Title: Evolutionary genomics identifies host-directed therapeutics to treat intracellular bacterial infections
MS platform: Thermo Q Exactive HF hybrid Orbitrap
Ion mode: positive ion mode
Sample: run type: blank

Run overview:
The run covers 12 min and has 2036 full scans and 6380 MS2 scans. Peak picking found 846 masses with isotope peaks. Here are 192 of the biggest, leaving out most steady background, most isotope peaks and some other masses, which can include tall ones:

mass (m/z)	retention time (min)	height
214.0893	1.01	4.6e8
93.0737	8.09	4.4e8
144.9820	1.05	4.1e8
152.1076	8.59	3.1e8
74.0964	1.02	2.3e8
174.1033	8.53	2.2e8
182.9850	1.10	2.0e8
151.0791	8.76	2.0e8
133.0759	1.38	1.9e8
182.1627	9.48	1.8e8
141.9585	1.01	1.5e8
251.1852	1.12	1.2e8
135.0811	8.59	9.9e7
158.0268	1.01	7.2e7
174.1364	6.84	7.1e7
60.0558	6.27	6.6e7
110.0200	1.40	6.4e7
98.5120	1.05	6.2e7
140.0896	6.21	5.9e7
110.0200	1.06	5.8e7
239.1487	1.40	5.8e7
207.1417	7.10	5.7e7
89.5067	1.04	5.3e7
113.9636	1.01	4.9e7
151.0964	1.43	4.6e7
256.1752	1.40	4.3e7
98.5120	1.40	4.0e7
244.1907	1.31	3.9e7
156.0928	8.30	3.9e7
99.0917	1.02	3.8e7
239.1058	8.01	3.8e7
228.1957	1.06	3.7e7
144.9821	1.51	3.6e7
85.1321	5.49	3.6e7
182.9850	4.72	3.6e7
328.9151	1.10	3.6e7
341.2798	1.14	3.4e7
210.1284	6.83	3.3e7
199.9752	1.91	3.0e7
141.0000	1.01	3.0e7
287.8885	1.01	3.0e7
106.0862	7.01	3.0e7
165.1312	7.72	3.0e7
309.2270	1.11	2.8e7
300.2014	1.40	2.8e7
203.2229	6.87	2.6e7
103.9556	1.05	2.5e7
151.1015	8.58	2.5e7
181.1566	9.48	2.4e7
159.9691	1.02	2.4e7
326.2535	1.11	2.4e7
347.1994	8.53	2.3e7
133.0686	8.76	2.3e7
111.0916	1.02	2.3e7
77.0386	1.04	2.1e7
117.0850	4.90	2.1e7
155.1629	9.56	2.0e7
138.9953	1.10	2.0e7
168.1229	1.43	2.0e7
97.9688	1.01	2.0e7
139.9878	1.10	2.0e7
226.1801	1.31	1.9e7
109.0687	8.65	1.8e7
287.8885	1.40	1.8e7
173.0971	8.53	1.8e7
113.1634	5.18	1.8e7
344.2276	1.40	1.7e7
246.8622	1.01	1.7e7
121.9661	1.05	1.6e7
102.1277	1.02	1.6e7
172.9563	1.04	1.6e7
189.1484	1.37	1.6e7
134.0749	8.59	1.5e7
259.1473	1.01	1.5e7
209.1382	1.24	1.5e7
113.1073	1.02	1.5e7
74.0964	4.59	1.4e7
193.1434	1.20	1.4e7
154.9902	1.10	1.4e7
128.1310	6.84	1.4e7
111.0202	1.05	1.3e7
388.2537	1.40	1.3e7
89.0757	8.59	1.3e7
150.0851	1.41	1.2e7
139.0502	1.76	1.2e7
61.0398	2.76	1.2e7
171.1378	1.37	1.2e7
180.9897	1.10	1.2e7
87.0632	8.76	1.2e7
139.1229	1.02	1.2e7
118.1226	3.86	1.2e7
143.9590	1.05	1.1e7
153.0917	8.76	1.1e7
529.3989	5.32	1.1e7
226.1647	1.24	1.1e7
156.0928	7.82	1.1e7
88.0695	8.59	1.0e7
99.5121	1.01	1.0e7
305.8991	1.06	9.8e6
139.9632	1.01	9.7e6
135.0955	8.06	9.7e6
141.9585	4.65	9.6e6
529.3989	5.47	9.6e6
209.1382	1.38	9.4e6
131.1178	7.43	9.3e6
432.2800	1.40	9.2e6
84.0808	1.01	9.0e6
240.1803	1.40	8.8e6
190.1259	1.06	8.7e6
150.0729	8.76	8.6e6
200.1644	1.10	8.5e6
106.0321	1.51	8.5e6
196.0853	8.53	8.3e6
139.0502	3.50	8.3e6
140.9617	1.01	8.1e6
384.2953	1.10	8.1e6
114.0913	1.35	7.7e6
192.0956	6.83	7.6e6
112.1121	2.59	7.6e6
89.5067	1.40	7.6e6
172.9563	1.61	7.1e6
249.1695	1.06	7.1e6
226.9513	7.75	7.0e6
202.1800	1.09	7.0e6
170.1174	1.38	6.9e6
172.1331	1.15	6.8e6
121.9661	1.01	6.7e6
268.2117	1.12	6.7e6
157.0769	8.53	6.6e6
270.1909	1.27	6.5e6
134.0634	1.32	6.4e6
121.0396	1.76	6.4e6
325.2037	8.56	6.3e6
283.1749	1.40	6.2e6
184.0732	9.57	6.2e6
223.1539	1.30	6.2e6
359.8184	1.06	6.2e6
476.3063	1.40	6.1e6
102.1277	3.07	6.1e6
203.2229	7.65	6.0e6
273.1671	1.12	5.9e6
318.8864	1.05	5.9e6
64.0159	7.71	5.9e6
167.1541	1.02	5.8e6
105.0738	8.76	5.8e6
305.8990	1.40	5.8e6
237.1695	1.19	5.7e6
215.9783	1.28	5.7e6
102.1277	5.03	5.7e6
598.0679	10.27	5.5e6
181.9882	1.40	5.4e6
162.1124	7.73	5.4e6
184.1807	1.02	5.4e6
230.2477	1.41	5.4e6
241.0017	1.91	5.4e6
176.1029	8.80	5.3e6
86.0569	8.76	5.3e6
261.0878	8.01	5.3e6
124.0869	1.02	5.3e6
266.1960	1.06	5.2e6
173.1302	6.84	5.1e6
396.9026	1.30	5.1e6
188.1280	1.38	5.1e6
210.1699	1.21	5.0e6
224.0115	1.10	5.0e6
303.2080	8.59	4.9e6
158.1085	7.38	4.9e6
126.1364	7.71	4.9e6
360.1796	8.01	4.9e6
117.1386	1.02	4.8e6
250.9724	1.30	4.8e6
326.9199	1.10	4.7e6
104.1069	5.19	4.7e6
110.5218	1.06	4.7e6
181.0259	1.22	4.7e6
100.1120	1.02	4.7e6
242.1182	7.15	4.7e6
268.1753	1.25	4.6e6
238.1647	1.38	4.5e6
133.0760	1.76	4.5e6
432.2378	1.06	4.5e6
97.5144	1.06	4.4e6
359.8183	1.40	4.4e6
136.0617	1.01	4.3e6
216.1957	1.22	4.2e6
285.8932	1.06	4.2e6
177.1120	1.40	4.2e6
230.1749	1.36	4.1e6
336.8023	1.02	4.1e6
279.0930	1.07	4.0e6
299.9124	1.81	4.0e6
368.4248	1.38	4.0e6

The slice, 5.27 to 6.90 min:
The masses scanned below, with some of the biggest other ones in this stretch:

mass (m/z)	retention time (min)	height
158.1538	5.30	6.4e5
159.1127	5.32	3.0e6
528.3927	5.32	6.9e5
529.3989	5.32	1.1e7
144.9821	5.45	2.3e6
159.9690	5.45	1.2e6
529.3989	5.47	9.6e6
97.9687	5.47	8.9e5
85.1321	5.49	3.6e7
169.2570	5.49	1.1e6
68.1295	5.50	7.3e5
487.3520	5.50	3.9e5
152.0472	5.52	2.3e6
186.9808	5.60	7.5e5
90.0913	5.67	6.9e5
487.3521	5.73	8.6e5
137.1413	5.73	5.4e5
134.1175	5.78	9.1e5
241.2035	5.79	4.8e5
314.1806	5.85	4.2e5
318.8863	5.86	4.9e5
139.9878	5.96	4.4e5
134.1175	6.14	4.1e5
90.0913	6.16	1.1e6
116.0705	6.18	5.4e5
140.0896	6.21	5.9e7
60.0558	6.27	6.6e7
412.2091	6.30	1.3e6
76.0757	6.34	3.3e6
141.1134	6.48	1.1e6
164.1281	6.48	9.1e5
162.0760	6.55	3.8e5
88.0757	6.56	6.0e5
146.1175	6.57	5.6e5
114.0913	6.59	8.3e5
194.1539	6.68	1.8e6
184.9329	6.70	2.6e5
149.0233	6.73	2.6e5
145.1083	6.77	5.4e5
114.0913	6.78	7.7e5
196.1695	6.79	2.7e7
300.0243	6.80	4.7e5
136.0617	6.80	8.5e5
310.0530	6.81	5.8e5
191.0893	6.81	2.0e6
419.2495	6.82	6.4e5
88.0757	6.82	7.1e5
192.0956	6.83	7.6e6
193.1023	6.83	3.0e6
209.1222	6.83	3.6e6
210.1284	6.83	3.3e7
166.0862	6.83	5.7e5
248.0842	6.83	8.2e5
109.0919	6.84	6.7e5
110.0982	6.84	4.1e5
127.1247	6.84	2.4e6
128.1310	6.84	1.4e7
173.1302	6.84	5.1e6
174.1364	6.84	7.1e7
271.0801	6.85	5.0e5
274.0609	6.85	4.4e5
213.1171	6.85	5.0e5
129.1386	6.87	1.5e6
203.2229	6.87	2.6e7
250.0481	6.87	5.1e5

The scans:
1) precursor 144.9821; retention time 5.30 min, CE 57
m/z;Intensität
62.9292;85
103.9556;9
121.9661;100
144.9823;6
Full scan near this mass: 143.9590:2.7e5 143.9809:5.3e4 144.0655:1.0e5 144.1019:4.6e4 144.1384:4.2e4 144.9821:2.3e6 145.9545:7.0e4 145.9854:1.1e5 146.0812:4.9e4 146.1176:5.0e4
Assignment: Likely inorganic or metal-containing ion.

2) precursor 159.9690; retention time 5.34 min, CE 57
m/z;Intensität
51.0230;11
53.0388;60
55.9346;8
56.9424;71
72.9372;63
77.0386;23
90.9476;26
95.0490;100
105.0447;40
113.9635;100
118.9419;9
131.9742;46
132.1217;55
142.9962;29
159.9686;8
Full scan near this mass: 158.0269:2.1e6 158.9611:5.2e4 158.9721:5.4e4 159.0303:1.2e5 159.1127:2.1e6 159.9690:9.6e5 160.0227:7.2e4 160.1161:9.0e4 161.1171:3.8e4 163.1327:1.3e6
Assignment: Probably not a sample metabolite as such: iron adduct ion, FeC3H6NO3+.

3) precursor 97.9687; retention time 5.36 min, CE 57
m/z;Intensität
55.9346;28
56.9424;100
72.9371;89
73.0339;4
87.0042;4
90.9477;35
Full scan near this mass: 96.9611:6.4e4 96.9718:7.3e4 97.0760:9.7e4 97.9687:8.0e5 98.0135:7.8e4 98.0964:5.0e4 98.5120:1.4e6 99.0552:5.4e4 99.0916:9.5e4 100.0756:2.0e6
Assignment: Likely inorganic or metal-containing ion.

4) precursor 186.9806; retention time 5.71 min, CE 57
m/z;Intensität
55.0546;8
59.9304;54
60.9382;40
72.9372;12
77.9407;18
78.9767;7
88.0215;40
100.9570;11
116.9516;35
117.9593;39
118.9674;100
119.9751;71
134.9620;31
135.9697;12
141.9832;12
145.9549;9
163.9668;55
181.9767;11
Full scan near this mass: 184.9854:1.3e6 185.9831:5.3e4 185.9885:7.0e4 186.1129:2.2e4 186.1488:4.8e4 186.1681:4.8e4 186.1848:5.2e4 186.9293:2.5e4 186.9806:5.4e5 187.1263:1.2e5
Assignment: Likely inorganic or metal-containing ion.

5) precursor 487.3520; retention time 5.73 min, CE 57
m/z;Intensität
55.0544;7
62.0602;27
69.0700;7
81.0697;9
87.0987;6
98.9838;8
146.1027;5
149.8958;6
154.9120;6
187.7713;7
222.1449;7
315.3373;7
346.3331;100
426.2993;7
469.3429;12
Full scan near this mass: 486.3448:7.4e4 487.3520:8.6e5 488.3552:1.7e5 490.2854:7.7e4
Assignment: Level 4: C29H47N2O4+.
Peaks: m/z 55.0544 C4H7+; m/z 62.0602 C2H8NO+; m/z 69.0700 C5H9+; m/z 81.0697 C6H9+; m/z 346.3331 C23H42N2+•; m/z 426.2993 C27H40NO3+ (C2H7NO lost); m/z 469.3429 C29H45N2O3+ (H2O lost)

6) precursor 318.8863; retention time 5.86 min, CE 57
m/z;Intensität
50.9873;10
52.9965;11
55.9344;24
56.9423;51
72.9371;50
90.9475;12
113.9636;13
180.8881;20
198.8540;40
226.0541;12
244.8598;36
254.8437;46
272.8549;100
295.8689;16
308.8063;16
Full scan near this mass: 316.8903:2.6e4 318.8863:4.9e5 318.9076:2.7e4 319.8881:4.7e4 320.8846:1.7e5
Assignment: Likely inorganic or metal-containing ion.

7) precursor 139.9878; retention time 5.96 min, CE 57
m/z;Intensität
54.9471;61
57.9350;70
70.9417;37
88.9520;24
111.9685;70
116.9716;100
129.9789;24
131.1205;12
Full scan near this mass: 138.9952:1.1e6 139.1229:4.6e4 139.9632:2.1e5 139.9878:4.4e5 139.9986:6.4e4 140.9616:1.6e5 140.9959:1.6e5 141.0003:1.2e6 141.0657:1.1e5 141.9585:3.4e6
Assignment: Likely inorganic or metal-containing ion.

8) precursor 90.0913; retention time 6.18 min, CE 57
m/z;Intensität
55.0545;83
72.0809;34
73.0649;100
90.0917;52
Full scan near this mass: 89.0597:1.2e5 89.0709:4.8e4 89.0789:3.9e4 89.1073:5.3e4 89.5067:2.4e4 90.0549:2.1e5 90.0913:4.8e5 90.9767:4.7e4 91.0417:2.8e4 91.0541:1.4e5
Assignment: Ion formula C4H12NO+; adduct and structure open.
Candidates for C4H11NO [M+H]+, with the chance of each: 4-Amino-1-butanol, NCCCCO, p=0.12; something else, p=0.88
Peaks: m/z 55.0545 C4H7+ (H2O + NH3 lost); m/z 72.0809 C4H10N+ (H2O lost); m/z 73.0649 C4H9O+ (NH3 lost); m/z 90.0917 precursor

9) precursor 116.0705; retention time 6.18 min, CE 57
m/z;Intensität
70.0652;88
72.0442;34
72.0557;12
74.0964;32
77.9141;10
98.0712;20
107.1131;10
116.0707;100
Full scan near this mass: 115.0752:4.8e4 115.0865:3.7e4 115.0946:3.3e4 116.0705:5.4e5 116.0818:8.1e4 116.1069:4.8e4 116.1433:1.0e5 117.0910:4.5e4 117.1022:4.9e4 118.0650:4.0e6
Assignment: Losses from the precursor: CH2O2 to 70.0652. By mass alone: 72.0557 C2H6N3+, 72.0442 C3H6NO+, 70.0652 C4H8N+.

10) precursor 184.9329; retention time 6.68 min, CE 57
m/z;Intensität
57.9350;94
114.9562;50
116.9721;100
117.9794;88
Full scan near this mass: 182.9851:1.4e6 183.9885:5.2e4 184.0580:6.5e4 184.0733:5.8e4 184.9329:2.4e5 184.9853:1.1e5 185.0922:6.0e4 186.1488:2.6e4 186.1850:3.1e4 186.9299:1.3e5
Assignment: Likely inorganic or metal-containing ion.

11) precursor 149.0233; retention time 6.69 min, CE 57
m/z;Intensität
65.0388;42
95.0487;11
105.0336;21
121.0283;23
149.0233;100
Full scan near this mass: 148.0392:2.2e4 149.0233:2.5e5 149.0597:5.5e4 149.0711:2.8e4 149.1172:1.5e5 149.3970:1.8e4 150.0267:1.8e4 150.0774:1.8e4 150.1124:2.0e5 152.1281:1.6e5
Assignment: Ion formula C8H5O3+; adduct and structure open. May be an in-source fragment.
Peaks: m/z 65.0388 C5H5+ (C3O3 lost); m/z 105.0336 C7H5O+ (CO2 lost); m/z 121.0283 C7H5O2+ (CO lost); m/z 149.0233 precursor

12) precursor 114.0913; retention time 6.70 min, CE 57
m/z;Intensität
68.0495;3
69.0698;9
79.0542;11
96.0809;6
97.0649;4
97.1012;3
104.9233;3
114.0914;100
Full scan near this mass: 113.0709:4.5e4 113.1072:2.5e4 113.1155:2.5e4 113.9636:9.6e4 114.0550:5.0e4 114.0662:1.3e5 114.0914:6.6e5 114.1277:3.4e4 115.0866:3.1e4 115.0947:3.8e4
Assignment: Ion formula C6H12NO+; adduct and structure open.
Peaks: m/z 68.0495 C4H6N+ (C2H6O lost); m/z 69.0698 C5H9+ (CH3NO lost); m/z 79.0542 C6H7+ (H2O + NH3 lost); m/z 96.0809 C6H10N+ (H2O lost); m/z 97.0649 C6H9O+ (NH3 lost); m/z 114.0914 precursor

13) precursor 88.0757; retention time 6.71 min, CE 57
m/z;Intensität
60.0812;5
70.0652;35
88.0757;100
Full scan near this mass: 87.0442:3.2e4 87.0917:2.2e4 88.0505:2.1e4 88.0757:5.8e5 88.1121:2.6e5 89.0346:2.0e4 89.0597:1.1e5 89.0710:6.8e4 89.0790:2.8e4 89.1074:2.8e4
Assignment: Ion C4H10NO+, likely [M+H]+ of C4H9NO; structure open.
Candidates for C4H9NO [M+H]+, with the chance of each: Isobutyramide, CC(C)C(N)=O, p=0.04; 2-(1-Aziridinyl)ethanol, OCCN1CC1, p=0.04; pyrrolidin-3-ol, OC1CCNC1, p=0.03; something else, p=0.89
Peaks: m/z 60.0812 C3H10N+ (CO lost); m/z 70.0652 C4H8N+ (H2O lost); m/z 88.0757 precursor

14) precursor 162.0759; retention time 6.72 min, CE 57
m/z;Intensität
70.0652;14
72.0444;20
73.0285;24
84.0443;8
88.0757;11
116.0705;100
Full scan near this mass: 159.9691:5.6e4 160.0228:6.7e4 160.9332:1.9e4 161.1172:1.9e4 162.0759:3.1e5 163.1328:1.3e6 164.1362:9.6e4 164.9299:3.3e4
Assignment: Ion C6H12NO4+, likely [M+H]+ of C6H11NO4; structure open.
Peaks: m/z 70.0652 C4H8N+ (C2H4O4 lost); m/z 72.0444 C3H6NO+ (C3H6O3 lost); m/z 73.0285 C3H5O2+ (C3H7NO2 lost); m/z 84.0443 C4H6NO+ (C2H6O3 lost); m/z 88.0757 C4H10NO+ (C2H2O3 lost); m/z 116.0705 C5H10NO2+ (CH2O2 lost)

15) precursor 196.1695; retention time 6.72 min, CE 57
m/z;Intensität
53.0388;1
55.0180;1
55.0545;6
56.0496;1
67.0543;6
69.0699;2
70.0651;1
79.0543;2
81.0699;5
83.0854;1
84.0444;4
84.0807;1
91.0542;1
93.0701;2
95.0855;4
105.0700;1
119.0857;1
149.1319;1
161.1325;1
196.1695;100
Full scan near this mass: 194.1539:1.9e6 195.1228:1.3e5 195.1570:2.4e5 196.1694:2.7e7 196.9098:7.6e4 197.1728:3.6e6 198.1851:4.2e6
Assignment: Ion formula C12H22NO+; adduct and structure open.
Peaks: m/z 53.0388 C4H5+; m/z 55.0180 C3H3O+; m/z 55.0545 C4H7+; m/z 56.0496 C3H6N+; m/z 67.0543 C5H7+; m/z 69.0699 C5H9+; m/z 70.0651 C4H8N+; m/z 79.0543 C6H7+; m/z 81.0699 C6H9+; m/z 83.0854 C6H11+; m/z 84.0444 C4H6NO+; m/z 84.0807 C5H10N+; m/z 91.0542 C7H7+; m/z 93.0701 C7H9+; m/z 95.0855 C7H11+; m/z 105.0700 C8H9+; m/z 119.0857 C9H11+; m/z 149.1319 C11H17+ (CH5NO lost); m/z 161.1325 C12H17+ (H2O + NH3 lost); m/z 196.1695 precursor

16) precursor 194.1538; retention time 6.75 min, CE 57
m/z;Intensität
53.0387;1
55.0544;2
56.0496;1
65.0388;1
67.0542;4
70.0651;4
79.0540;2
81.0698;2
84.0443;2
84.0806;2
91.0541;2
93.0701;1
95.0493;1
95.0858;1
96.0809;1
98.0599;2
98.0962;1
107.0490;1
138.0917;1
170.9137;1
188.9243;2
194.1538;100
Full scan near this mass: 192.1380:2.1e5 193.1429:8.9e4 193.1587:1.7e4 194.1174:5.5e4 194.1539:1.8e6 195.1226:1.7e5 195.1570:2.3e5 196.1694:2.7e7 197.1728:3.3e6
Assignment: Ion C12H20NO+, likely [M+H]+ of C12H19NO; structure open.
Candidates for C12H19NO [M+H]+, with the chance of each: 1-azatricyclo[7.3.1.05,13]tridecan-2-one, O=C1CCC2CCCC3CCCN1C32, p=0.15; 4-methyl-9-azatricyclo[7.3.0.03,5]dodecan-8-one, CC1C2CCC(=O)N3CCCC3CC12, p=0.06; C=CCC1CCCC(=O)N2CCCC12, p=0.05; something else, p=0.74
Peaks: m/z 53.0387 C4H5+; m/z 55.0544 C4H7+; m/z 56.0496 C3H6N+; m/z 65.0388 C5H5+; m/z 67.0542 C5H7+; m/z 70.0651 C4H8N+; m/z 79.0540 C6H7+; m/z 81.0698 C6H9+; m/z 84.0443 C4H6NO+; m/z 84.0806 C5H10N+; m/z 91.0541 C7H7+; m/z 93.0701 C7H9+; m/z 95.0493 C6H7O+ (C6H13N lost); m/z 95.0858 C7H11+ (C5H9NO lost); m/z 96.0809 C6H10N+ (C6H10O lost); m/z 98.0599 C5H8NO+ (C7H12 lost); m/z 98.0962 C6H12N+ (C6H8O lost); m/z 107.0490 C7H7O+ (C5H13N lost); m/z 138.0917 C8H12NO+ (C4H8 lost); m/z 194.1538 precursor

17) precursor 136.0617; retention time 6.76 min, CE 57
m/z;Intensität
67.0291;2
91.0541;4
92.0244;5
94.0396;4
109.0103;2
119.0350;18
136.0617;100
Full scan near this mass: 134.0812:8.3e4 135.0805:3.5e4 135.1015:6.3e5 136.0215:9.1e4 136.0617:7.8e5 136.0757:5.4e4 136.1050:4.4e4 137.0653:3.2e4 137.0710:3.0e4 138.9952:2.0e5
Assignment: Ion formula C5H6N5+; adduct and structure open. Class: Imidazopyrimidines.
Peaks: m/z 67.0291 C3H3N2+ (C2H3N3 lost); m/z 92.0244 C4H2N3+ (CH4N2 lost); m/z 94.0396 C4H4N3+ (CH2N2 lost); m/z 119.0350 C5H3N4+ (NH3 lost); m/z 136.0617 precursor

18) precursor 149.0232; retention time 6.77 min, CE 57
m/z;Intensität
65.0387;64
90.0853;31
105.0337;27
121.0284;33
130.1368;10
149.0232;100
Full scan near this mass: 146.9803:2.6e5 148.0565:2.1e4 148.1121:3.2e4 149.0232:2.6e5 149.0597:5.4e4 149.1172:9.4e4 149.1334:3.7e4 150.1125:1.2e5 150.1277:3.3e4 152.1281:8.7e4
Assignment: Ion formula C8H5O3+; adduct and structure open. May be an in-source fragment.
Peaks: m/z 65.0387 C5H5+ (C3O3 lost); m/z 105.0337 C7H5O+ (CO2 lost); m/z 121.0284 C7H5O2+ (CO lost); m/z 149.0232 precursor

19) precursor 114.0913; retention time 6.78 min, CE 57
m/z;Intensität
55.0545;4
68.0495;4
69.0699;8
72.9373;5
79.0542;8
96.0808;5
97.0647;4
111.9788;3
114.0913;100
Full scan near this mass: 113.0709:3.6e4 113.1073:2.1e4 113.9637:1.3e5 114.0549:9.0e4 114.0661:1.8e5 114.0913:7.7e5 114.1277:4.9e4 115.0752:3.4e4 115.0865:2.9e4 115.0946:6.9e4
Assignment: Ion formula C6H12NO+; adduct and structure open.
Peaks: m/z 55.0545 C4H7+ (C2H5NO lost); m/z 68.0495 C4H6N+ (C2H6O lost); m/z 69.0699 C5H9+ (CH3NO lost); m/z 79.0542 C6H7+ (H2O + NH3 lost); m/z 96.0808 C6H10N+ (H2O lost); m/z 97.0647 C6H9O+ (NH3 lost); m/z 114.0913 precursor

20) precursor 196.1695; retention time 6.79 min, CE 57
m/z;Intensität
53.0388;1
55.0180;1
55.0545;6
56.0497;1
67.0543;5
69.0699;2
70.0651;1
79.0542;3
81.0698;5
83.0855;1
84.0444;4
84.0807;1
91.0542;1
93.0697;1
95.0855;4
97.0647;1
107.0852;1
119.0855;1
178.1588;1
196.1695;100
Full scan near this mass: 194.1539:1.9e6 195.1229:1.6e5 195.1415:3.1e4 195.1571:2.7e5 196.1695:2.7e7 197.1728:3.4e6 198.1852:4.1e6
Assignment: Ion C12H22NO+, likely [M+H]+ of C12H21NO; structure open.
Candidates for C12H21NO [M+H]+, with the chance of each: 5-[(E)-oct-1-enyl]pyrrolidin-2-one, CCCCCCC=CC1CCC(=O)N1, p=0.17; something else, p=0.83
Peaks: m/z 53.0388 C4H5+; m/z 55.0180 C3H3O+; m/z 55.0545 C4H7+; m/z 56.0497 C3H6N+; m/z 67.0543 C5H7+; m/z 69.0699 C5H9+; m/z 70.0651 C4H8N+; m/z 79.0542 C6H7+; m/z 81.0698 C6H9+; m/z 83.0855 C6H11+; m/z 84.0444 C4H6NO+; m/z 84.0807 C5H10N+; m/z 91.0542 C7H7+; m/z 93.0697 C7H9+; m/z 95.0855 C7H11+; m/z 97.0647 C6H9O+ (C6H13N lost); m/z 107.0852 C8H11+ (C4H11NO lost); m/z 119.0855 C9H11+; m/z 178.1588 C12H20N+ (H2O lost); m/z 196.1695 precursor

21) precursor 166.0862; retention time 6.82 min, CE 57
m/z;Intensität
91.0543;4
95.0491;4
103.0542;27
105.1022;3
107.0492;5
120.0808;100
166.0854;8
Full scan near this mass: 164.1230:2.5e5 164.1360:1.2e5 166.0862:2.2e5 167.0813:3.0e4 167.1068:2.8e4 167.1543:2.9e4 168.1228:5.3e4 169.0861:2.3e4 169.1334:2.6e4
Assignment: Best structure, with high confidence: Phenylalanine, NC(Cc1ccccc1)C(=O)O (C9H11NO2, [M+H]+). Class: Carboxylic acids and derivatives.
Candidates for C9H11NO2 [M+H]+, with the chance of each: Phenylalanine, NC(Cc1ccccc1)C(=O)O, p=0.95; something else, p=0.05
Peaks: m/z 91.0543 C7H7+ benzyl/tropylium; m/z 95.0491 C6H7O+ (C3H5NO lost); m/z 103.0542 C8H7+ (CH5NO2 lost); m/z 107.0492 C7H7O+ (C2H5NO lost); m/z 120.0808 C8H10N+ phenylalanine immonium; m/z 166.0854 precursor

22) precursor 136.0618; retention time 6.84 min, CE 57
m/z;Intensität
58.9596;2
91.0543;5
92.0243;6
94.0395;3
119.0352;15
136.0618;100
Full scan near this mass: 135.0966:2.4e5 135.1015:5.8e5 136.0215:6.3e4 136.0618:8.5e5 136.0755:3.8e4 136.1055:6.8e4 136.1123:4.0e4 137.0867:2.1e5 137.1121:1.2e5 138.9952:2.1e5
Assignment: Ion formula C5H6N5+; adduct and structure open.
Peaks: m/z 92.0243 C4H2N3+ (CH4N2 lost); m/z 94.0395 C4H4N3+ (CH2N2 lost); m/z 119.0352 C5H3N4+ (NH3 lost); m/z 136.0618 precursor

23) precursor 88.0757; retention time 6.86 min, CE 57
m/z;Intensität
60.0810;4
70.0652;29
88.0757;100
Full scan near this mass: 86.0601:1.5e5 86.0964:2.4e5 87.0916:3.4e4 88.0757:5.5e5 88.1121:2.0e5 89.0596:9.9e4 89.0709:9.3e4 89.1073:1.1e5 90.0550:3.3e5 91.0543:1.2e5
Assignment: Ion C4H10NO+, likely [M+H]+ of C4H9NO; structure open.
Candidates for C4H9NO [M+H]+, with the chance of each: Isobutyramide, CC(C)C(N)=O, p=0.08; 2-(1-Aziridinyl)ethanol, OCCN1CC1, p=0.05; pyrrolidin-3-ol, OC1CCNC1, p=0.03; something else, p=0.84
Peaks: m/z 60.0810 C3H10N+ (CO lost); m/z 70.0652 C4H8N+ (H2O lost); m/z 88.0757 precursor

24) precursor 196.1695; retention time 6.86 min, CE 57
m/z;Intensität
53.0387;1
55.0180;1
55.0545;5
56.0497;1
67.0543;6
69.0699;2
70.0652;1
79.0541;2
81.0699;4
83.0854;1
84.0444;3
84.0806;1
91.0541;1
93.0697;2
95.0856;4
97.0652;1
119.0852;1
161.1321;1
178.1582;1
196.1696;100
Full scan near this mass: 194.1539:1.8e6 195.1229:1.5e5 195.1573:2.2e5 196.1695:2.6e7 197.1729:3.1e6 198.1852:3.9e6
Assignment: Ion C12H22NO+, likely [M+H]+ of C12H21NO; structure open.
Candidates for C12H21NO [M+H]+, with the chance of each: 5-[(E)-oct-1-enyl]pyrrolidin-2-one, CCCCCCC=CC1CCC(=O)N1, p=0.16; something else, p=0.84
Peaks: m/z 53.0387 C4H5+; m/z 55.0180 C3H3O+; m/z 55.0545 C4H7+; m/z 56.0497 C3H6N+; m/z 67.0543 C5H7+; m/z 69.0699 C5H9+; m/z 70.0652 C4H8N+; m/z 79.0541 C6H7+; m/z 81.0699 C6H9+; m/z 83.0854 C6H11+; m/z 84.0444 C4H6NO+; m/z 84.0806 C5H10N+; m/z 91.0541 C7H7+; m/z 93.0697 C7H9+; m/z 95.0856 C7H11+; m/z 97.0652 C6H9O+ (C6H13N lost); m/z 119.0852 C9H11+; m/z 161.1321 C12H17+ (H2O + NH3 lost); m/z 178.1582 C12H20N+ (H2O lost); m/z 196.1696 precursor

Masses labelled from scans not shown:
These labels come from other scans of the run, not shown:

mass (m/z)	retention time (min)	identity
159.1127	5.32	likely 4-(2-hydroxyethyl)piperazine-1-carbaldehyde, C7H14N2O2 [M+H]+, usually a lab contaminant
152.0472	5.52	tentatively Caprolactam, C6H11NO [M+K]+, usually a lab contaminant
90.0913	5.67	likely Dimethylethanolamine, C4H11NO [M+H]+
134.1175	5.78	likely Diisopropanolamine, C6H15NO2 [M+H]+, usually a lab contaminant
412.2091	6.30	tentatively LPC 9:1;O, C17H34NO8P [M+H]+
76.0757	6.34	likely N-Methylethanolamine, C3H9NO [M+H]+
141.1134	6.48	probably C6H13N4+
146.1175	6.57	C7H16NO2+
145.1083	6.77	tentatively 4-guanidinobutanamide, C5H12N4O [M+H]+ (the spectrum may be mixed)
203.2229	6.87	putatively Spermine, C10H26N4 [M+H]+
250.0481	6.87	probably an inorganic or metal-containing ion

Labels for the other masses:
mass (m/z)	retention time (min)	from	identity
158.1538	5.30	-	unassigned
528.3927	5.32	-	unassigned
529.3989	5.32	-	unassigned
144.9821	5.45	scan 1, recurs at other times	probably an inorganic or metal-containing ion (perhaps background, or a peak's tail)
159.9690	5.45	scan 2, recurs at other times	probably an iron adduct ion (perhaps background, or a peak's tail)
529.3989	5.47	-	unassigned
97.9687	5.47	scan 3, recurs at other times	probably an inorganic or metal-containing ion (perhaps background, or a peak's tail)
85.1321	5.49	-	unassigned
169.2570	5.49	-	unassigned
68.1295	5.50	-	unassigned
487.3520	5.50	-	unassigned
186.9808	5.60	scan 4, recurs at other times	probably an inorganic or metal-containing ion (perhaps background, or a peak's tail)
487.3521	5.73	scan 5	C29H47N2O4+
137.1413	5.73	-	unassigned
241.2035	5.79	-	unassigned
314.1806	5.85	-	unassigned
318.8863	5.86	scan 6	probably an inorganic or metal-containing ion
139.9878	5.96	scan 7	probably an inorganic or metal-containing ion
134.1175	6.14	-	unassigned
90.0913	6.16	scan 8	C4H12NO+
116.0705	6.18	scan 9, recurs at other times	unassigned (perhaps background, or a peak's tail)
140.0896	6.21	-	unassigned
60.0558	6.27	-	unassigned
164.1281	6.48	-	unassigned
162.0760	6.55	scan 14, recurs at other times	probably C6H11NO4 [M+H]+ (perhaps background, or a peak's tail)
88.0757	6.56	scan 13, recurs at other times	probably C4H9NO [M+H]+ (perhaps background, or a peak's tail)
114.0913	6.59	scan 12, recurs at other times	C6H12NO+ (perhaps background, or a peak's tail)
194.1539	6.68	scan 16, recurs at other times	probably C12H19NO [M+H]+ (perhaps background, or a peak's tail)
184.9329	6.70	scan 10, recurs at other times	probably an inorganic or metal-containing ion (perhaps background, or a peak's tail)
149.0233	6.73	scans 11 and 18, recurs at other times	C8H5O3+ (perhaps background, or a peak's tail)
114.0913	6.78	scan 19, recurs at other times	C6H12NO+ (perhaps background, or a peak's tail)
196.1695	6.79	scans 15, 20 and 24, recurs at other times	probably C12H21NO [M+H]+ (perhaps background, or a peak's tail)
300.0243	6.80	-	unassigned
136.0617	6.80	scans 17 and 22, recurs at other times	C5H6N5+ (perhaps background, or a peak's tail)
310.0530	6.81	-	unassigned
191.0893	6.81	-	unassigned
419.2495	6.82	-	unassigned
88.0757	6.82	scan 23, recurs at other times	probably C4H9NO [M+H]+ (perhaps background, or a peak's tail)
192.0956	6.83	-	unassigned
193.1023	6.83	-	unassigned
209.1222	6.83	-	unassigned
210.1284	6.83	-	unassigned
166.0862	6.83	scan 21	Phenylalanine, C9H11NO2 [M+H]+
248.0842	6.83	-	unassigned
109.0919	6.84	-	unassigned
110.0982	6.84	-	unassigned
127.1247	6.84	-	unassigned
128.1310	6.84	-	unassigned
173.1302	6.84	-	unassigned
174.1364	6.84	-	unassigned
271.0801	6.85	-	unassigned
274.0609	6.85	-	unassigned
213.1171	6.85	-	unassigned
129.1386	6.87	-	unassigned